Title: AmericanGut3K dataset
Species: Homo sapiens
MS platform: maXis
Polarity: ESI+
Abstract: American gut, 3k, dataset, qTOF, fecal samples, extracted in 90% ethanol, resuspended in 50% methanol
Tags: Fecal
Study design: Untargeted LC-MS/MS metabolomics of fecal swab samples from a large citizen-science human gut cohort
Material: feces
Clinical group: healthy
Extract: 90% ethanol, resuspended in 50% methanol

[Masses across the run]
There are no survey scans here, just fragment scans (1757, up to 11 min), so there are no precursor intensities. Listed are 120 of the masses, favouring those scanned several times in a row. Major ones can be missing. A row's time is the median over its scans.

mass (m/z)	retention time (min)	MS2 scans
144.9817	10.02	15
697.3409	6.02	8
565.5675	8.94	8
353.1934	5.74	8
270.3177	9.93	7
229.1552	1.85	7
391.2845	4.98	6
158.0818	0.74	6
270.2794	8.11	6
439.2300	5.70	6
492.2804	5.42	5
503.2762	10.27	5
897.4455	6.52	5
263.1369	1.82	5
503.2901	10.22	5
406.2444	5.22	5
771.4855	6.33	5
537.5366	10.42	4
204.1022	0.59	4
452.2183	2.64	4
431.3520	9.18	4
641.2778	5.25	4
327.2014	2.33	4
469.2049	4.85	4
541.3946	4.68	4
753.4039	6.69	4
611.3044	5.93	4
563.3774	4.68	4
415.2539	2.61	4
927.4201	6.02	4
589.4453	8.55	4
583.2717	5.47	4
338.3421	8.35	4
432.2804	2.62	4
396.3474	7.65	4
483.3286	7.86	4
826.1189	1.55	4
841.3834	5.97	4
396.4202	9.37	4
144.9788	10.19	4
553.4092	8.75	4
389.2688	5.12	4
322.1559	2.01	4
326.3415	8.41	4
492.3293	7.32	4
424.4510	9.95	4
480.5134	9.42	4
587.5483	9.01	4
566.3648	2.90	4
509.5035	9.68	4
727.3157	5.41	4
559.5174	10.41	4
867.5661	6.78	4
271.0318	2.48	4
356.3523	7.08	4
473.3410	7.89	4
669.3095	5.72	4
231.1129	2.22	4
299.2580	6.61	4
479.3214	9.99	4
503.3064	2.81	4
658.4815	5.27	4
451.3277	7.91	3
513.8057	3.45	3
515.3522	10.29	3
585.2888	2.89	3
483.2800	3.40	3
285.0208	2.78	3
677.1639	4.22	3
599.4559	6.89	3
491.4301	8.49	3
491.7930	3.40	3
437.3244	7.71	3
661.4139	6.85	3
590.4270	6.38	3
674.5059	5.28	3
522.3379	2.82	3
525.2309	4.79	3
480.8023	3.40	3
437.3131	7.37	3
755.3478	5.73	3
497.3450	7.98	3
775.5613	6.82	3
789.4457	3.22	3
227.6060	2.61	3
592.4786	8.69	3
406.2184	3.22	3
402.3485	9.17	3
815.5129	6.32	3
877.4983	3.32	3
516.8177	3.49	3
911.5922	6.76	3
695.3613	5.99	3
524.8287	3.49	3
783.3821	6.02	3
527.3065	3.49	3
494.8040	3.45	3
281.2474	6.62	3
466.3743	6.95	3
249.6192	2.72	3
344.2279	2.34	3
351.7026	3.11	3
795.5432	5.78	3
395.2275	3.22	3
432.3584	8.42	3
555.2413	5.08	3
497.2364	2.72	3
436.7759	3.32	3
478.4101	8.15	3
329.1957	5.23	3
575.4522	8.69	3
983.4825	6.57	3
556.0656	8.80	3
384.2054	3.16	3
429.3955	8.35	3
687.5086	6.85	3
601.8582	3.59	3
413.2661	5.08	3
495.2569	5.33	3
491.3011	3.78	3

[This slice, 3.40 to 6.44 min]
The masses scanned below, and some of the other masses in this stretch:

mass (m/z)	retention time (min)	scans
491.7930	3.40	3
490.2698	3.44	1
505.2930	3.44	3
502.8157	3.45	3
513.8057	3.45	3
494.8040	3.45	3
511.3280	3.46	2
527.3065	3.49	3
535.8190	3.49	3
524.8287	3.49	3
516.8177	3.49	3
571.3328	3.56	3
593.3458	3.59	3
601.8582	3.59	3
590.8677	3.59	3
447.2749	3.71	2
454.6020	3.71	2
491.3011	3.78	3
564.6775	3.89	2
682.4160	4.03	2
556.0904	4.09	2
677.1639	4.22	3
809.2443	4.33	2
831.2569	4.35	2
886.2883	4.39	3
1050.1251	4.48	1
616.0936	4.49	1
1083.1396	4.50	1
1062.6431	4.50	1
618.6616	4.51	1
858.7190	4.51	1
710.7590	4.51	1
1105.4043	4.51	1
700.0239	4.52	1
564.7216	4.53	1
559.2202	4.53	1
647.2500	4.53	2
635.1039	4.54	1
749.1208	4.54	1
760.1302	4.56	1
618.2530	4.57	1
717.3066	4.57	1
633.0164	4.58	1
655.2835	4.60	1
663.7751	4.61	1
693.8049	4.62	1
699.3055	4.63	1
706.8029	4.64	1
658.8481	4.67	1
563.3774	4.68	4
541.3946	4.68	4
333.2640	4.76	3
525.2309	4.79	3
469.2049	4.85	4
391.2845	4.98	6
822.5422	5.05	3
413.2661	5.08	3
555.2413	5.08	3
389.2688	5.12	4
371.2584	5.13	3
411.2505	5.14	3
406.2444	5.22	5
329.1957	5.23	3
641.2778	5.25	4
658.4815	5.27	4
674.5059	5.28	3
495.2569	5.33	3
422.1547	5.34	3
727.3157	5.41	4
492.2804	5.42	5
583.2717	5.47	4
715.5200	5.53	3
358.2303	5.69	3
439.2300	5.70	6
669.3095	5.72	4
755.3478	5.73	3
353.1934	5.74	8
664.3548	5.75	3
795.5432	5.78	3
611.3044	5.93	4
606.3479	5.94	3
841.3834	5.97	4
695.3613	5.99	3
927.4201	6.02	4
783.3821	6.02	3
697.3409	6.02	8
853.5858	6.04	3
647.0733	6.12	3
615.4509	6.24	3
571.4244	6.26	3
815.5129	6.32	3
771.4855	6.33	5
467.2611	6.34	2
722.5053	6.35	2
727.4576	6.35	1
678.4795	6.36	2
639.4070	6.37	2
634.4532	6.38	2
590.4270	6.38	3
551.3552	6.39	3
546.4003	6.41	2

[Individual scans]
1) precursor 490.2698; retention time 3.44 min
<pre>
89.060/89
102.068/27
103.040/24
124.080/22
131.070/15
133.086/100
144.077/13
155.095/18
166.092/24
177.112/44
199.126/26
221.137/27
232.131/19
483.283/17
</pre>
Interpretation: By mass alone: 103.040 C4H7O3+, 89.060 C4H9O2+. No formula scored well. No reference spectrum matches.

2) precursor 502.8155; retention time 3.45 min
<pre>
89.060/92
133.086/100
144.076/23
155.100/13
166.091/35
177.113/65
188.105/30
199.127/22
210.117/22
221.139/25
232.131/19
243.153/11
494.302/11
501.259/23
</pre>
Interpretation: By mass alone: 144.076 C5H10N3O2+, 89.060 C4H9O2+. No formula scored well. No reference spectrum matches.

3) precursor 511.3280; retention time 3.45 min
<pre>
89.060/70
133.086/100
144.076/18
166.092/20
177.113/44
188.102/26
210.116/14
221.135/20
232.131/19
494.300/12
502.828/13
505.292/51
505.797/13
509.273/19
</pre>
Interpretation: Tentative composition C28H47O8+. This scan alone may not settle the call.

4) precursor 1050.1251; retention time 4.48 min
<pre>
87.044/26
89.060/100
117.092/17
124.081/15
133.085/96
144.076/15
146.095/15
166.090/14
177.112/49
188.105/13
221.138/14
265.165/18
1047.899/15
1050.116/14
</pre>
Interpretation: By mass alone: 144.076 C5H10N3O2+, 117.092 C6H13O2+, 89.060 C4H9O2+, 87.044 C4H7O2+. No formula scored well. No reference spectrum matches.

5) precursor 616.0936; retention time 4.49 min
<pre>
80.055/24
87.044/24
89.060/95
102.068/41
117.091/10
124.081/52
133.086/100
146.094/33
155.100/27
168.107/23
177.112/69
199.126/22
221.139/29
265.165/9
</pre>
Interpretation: By mass alone: 117.091 C6H13O2+, 89.060 C4H9O2+, 87.044 C4H7O2+. No formula scored well. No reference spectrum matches.

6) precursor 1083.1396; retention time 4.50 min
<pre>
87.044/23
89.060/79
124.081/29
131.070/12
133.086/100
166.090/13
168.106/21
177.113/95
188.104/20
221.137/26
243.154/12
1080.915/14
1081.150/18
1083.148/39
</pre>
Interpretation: By mass alone: 89.060 C4H9O2+, 87.044 C4H7O2+. No formula scored well. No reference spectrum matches.

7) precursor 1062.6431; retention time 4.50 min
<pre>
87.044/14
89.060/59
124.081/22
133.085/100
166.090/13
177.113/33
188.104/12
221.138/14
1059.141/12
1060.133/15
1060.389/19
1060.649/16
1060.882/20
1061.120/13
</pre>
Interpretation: By mass alone: 89.060 C4H9O2+, 87.044 C4H7O2+. No formula scored well. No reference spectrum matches.

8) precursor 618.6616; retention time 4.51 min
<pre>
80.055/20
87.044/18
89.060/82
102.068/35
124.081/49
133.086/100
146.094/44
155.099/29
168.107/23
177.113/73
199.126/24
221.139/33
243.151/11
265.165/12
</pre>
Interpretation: By mass alone: 89.060 C4H9O2+, 87.044 C4H7O2+. No formula scored well. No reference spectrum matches.

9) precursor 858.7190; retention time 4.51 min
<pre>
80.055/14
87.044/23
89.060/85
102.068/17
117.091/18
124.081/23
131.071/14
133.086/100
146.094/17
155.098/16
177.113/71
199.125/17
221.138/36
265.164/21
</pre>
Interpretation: By mass alone: 131.071 C6H11O3+, 89.060 C4H9O2+, 87.044 C4H7O2+. No formula scored well. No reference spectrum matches.

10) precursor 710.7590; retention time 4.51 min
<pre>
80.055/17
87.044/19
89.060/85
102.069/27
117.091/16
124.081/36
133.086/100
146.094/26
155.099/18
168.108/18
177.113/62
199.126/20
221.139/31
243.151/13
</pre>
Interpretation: By mass alone: 89.060 C4H9O2+, 87.044 C4H7O2+. No formula scored well. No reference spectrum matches.

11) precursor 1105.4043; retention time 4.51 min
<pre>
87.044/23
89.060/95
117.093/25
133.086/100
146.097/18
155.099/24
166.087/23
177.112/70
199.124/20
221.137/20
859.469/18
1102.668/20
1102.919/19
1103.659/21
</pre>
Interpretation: By mass alone: 146.097 C10H12N+, 89.060 C4H9O2+, 87.044 C4H7O2+. No formula scored well. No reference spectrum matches.

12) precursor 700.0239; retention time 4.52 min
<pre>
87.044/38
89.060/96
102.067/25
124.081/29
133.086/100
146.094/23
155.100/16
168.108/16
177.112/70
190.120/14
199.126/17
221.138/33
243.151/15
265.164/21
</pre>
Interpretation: By mass alone: 89.060 C4H9O2+, 87.044 C4H7O2+. No formula scored well. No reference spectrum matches.

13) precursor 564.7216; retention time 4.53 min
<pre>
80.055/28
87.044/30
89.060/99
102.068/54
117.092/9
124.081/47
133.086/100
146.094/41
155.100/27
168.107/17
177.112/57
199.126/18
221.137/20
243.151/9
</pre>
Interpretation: By mass alone: 89.060 C4H9O2+, 87.044 C4H7O2+. No formula scored well. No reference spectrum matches.

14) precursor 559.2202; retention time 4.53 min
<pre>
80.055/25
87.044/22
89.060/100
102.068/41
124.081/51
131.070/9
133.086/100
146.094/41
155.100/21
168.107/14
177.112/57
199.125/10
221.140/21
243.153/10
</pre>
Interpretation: By mass alone: 89.060 C4H9O2+, 87.044 C4H7O2+. No formula scored well. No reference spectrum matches.

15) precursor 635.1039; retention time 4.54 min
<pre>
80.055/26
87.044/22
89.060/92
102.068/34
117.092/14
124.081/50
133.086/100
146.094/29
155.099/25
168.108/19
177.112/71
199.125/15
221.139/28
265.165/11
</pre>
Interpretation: By mass alone: 117.092 C6H13O2+, 89.060 C4H9O2+, 87.044 C4H7O2+. No formula scored well. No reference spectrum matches.

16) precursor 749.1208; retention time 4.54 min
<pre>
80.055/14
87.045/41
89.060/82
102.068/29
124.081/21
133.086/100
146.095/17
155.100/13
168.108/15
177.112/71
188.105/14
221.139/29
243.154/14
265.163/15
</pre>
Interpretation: By mass alone: 89.060 C4H9O2+, 87.045 C4H7O2+. No formula scored well. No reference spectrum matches.

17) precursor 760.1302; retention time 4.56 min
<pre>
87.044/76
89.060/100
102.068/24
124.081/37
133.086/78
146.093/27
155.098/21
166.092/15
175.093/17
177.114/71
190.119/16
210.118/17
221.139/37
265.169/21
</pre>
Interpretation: By mass alone: 89.060 C4H9O2+, 87.044 C4H7O2+. No formula scored well. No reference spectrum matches.

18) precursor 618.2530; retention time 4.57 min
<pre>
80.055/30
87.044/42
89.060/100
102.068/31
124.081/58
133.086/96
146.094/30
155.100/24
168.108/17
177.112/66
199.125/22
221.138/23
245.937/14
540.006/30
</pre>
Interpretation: By mass alone: 89.060 C4H9O2+, 87.044 C4H7O2+. No formula scored well. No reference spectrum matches.

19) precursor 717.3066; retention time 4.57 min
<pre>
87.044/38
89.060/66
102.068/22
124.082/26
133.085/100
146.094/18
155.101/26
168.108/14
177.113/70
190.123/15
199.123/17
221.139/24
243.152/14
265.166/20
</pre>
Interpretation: By mass alone: 89.060 C4H9O2+, 87.044 C4H7O2+. No formula scored well. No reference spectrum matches.

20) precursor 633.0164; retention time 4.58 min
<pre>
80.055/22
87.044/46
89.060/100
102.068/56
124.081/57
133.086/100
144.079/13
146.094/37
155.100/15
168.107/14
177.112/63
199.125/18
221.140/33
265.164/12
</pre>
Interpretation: By mass alone: 89.060 C4H9O2+, 87.044 C4H7O2+. No formula scored well. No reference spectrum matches.

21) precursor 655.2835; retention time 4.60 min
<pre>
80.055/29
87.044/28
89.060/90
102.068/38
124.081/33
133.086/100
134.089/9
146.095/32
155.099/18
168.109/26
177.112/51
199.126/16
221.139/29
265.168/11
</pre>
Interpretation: By mass alone: 89.060 C4H9O2+, 87.044 C4H7O2+. No formula scored well. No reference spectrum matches.

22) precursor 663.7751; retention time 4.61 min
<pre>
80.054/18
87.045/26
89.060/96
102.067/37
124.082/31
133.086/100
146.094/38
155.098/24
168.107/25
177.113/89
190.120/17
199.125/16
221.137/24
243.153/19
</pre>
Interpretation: By mass alone: 89.060 C4H9O2+, 87.045 C4H7O2+. No formula scored well. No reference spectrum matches.

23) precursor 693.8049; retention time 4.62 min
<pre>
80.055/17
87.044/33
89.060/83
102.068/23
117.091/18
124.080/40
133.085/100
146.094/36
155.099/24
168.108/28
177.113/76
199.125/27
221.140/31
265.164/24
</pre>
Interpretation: By mass alone: 117.091 C6H13O2+, 89.060 C4H9O2+, 87.044 C4H7O2+. No formula scored well. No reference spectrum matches.

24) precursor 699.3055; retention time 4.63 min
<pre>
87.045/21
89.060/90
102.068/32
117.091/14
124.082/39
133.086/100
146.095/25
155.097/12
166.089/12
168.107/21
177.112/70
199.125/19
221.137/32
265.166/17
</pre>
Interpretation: By mass alone: 117.091 C6H13O2+, 89.060 C4H9O2+, 87.045 C4H7O2+. No formula scored well. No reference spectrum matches.

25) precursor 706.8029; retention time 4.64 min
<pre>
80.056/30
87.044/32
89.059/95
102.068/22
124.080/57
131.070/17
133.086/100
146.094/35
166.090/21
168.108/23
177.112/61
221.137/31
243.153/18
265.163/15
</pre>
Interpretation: By mass alone: 89.059 C4H9O2+, 87.044 C4H7O2+. No formula scored well. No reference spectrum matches.

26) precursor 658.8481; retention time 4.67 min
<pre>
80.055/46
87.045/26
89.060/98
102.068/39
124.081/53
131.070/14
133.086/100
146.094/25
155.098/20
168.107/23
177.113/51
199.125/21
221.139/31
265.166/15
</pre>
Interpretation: By mass alone: 89.060 C4H9O2+, 87.045 C4H7O2+. No formula scored well. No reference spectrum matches.

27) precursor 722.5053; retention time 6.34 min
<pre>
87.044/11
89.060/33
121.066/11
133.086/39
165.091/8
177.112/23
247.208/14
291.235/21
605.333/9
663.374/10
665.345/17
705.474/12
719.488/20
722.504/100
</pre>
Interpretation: [M+NH4]+ of C37H68O12, probably CCCCCCCCCc1ccc(OCCOCCOCCOCCOCCOCCOCCOCCOCCOCCOCCO)cc1.

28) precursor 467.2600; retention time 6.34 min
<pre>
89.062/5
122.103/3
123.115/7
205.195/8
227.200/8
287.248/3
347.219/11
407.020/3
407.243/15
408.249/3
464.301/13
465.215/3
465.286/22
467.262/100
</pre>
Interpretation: Tentative composition C23H40NaO8+. This scan alone may not settle the call.

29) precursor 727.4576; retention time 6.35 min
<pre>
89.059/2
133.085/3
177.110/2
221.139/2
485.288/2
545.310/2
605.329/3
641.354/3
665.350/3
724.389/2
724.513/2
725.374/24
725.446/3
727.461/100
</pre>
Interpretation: Comes out with scan 27, and together they fit one molecule, C37H68O12, as [M+NH4]+ there and [M+Na]+ here. That would make the ion C37H68NaO12+.

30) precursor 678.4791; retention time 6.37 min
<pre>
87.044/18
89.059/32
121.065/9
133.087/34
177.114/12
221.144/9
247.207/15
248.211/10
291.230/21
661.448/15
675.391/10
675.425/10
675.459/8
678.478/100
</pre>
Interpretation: Tentative composition C35H68NO11+.
Peak assignments: 678.478: C35H68NO11+ (precursor); 661.448: C35H65O11+ (loss of NH3); 291.230: C19H31O2+; 121.065: C8H9O+; 89.059: C4H9O2+; 87.044: C4H7O2+

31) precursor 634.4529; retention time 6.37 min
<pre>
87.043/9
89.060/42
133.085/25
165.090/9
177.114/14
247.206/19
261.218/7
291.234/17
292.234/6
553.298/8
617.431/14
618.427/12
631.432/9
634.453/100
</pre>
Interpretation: Composition C33H64NO10+; not identified further. This scan alone may not settle the call.
Peak assignments: 634.453: C33H64NO10+ (precursor); 247.206: C17H27O+; 165.090: C10H13O2+; 89.060: C4H9O2+; 87.043: C4H7O2+

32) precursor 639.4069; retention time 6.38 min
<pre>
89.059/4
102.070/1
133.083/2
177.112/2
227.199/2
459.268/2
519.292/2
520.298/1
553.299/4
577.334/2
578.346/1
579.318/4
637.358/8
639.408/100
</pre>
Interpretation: Composition C33H60NaO10+; not identified further. This ion alone may not settle the call.

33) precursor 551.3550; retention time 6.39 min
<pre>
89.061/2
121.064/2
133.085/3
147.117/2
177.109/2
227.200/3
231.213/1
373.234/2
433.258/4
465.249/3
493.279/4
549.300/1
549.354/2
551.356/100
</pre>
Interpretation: Tentative composition C29H52NaO8+. This ion alone may not settle the call.

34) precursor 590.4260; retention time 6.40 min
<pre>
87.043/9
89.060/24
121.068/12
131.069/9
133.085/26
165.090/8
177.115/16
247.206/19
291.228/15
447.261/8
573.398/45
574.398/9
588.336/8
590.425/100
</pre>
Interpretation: Tentative composition C31H60NO9+.
Peak assignments: 590.425: C31H60NO9+ (precursor); 573.398: C31H57O9+ (loss of NH3); 247.206: C17H27O+; 165.090: C10H13O2+; 131.069: C6H11O3+; 87.043: C4H7O2+

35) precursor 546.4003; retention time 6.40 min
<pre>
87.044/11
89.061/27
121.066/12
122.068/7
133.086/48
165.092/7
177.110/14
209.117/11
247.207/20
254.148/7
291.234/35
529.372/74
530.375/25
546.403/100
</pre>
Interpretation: C29H56NO8+; most likely C29H52O8 as [M+NH4]+. No structure assigned. This scan alone may not settle the call.
Candidates for C29H52O8 [M+NH4]+, with the chance of each: 0.37 CCCCCCCCCc1ccc(OCCOCCOCCOCCOCCOCCOCCO)cc1; 0.07 CC(C)CCCCCCc1ccc(OCCOCCOCCOCCOCCOCCOCCO)cc1; 0.04 CCCCCCCCCc1ccccc1OCCOCCOCCOCCOCCOCCOCCO; 0.52 something else
Peak assignments: 546.403: C29H56NO8+ (precursor); 529.372: C29H53O8+ (loss of NH3); 209.117: C12H17O3+; 87.044: C4H7O2+

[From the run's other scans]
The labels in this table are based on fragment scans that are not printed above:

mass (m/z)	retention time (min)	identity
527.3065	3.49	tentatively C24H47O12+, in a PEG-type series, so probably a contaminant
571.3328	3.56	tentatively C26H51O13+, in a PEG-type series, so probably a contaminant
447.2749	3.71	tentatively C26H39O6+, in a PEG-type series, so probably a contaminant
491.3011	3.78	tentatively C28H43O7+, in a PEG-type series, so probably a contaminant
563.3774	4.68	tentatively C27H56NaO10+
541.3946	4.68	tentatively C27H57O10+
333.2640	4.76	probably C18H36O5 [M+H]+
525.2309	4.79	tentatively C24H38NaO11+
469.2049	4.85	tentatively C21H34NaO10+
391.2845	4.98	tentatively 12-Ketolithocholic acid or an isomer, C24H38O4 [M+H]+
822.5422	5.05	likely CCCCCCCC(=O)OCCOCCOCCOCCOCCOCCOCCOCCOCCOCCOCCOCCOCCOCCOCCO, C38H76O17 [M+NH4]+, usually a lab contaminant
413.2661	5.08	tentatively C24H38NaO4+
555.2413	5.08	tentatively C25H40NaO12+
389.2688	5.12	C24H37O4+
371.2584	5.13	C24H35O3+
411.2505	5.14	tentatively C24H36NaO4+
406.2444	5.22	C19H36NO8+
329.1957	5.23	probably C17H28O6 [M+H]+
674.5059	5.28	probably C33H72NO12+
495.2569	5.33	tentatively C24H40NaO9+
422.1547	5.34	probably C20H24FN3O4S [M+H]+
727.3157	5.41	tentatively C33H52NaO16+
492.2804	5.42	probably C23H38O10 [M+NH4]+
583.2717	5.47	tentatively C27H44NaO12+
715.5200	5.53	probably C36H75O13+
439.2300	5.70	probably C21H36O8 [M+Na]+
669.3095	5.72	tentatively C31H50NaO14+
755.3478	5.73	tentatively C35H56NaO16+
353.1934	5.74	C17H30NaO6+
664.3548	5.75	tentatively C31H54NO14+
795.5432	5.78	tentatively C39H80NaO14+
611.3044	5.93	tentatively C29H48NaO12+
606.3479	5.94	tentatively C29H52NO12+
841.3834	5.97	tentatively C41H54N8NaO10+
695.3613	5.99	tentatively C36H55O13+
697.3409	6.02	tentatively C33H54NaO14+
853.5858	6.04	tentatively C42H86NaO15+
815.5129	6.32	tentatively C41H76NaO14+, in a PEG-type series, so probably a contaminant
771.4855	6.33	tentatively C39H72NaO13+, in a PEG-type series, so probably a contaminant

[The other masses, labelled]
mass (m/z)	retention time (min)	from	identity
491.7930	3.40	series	probably an ethoxylated polymer, one of a series 44.026 Da apart in neutral mass
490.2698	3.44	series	probably an ethoxylated polymer, one of a series 44.026 Da apart in neutral mass
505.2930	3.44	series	probably an ethoxylated polymer, one of a series 44.026 Da apart in neutral mass
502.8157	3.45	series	probably an ethoxylated polymer, one of a series 44.026 Da apart in neutral mass
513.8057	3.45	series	probably an ethoxylated polymer, one of a series 44.026 Da apart in neutral mass
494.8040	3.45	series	probably an ethoxylated polymer, one of a series 44.026 Da apart in neutral mass
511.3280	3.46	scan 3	tentatively C28H47O8+, in a PEG-type series, so probably a contaminant
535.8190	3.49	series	probably an ethoxylated polymer, one of a series 44.026 Da apart in neutral mass
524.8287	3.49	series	probably an ethoxylated polymer, one of a series 44.026 Da apart in neutral mass
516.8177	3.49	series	probably an ethoxylated polymer, one of a series 44.026 Da apart in neutral mass
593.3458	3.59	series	probably an ethoxylated polymer, one of a series 44.026 Da apart in neutral mass
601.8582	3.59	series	probably an ethoxylated polymer, one of a series 44.026 Da apart in neutral mass
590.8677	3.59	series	probably an ethoxylated polymer, one of a series 44.026 Da apart in neutral mass
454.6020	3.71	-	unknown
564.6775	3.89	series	probably an ethoxylated polymer, one of a series 44.026 Da apart in neutral mass
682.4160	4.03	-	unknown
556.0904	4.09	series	probably an ethoxylated polymer, one of a series 44.026 Da apart in neutral mass
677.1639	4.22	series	probably an ethoxylated polymer, one of a series 44.026 Da apart in neutral mass
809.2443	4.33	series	probably an ethoxylated polymer, one of a series 44.026 Da apart in neutral mass
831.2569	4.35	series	probably an ethoxylated polymer, one of a series 44.026 Da apart in neutral mass
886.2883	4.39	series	probably an ethoxylated polymer, one of a series 44.026 Da apart in neutral mass
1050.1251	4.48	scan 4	unknown
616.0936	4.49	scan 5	unknown
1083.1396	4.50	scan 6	unknown
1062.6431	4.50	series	probably an ethoxylated polymer, one of a series 44.026 Da apart in neutral mass
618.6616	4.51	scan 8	unknown
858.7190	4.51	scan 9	unknown
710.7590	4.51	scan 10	unknown
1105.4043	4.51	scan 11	unknown
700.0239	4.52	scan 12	unknown
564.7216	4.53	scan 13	unknown
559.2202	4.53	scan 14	unknown
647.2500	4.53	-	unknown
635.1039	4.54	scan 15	unknown
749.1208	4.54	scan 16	unknown
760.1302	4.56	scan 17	unknown
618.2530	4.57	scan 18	unknown
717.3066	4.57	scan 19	unknown
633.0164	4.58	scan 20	unknown
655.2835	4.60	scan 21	unknown
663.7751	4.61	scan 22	unknown
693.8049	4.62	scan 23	unknown
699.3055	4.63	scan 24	unknown
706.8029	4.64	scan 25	unknown
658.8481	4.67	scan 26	unknown
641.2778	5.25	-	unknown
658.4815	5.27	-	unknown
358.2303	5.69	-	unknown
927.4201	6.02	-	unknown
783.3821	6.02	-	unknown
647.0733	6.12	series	probably an ethoxylated polymer, one of a series 44.026 Da apart in neutral mass
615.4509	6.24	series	probably an ethoxylated polymer, one of a series 44.026 Da apart in neutral mass
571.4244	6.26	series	probably an ethoxylated polymer, one of a series 44.026 Da apart in neutral mass
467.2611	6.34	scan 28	tentatively C23H40NaO8+
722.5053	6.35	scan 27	likely CCCCCCCCCc1ccc(OCCOCCOCCOCCOCCOCCOCCOCCOCCOCCOCCO)cc1, C37H68O12 [M+NH4]+, usually a lab contaminant
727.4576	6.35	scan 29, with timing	probably [M+Na]+ of the molecule that gives 722.5053 (C37H68O12), usually a lab contaminant
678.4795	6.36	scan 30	tentatively C35H68NO11+, in a PEG-type series, so probably a contaminant
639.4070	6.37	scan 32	probably C33H60NaO10+
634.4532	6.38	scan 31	probably C33H64NO10+, in a PEG-type series, so probably a contaminant
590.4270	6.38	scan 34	tentatively C31H60NO9+, in a PEG-type series, so probably a contaminant
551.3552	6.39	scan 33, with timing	probably [M+Na]+ of the molecule that gives 546.4003 (C29H52O8), in a PEG-type series, so probably a contaminant
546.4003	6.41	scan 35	probably C29H52O8 [M+NH4]+, in a PEG-type series, so probably a contaminant

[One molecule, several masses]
- At 6.35 min, 2 masses probably come from one molecule, likely CCCCCCCCCc1ccc(OCCOCCOCCOCCOCCOCCOCCOCCOCCOCCOCCO)cc1 (C37H68O12), usually a lab contaminant: 722.5053 [M+NH4]+ and 727.4576 [M+Na]+.
- At 6.41 min, 2 masses probably come from one molecule, C29H52O8, in a PEG-type series, so probably a contaminant: 546.4003 [M+NH4]+ and 551.3552 [M+Na]+.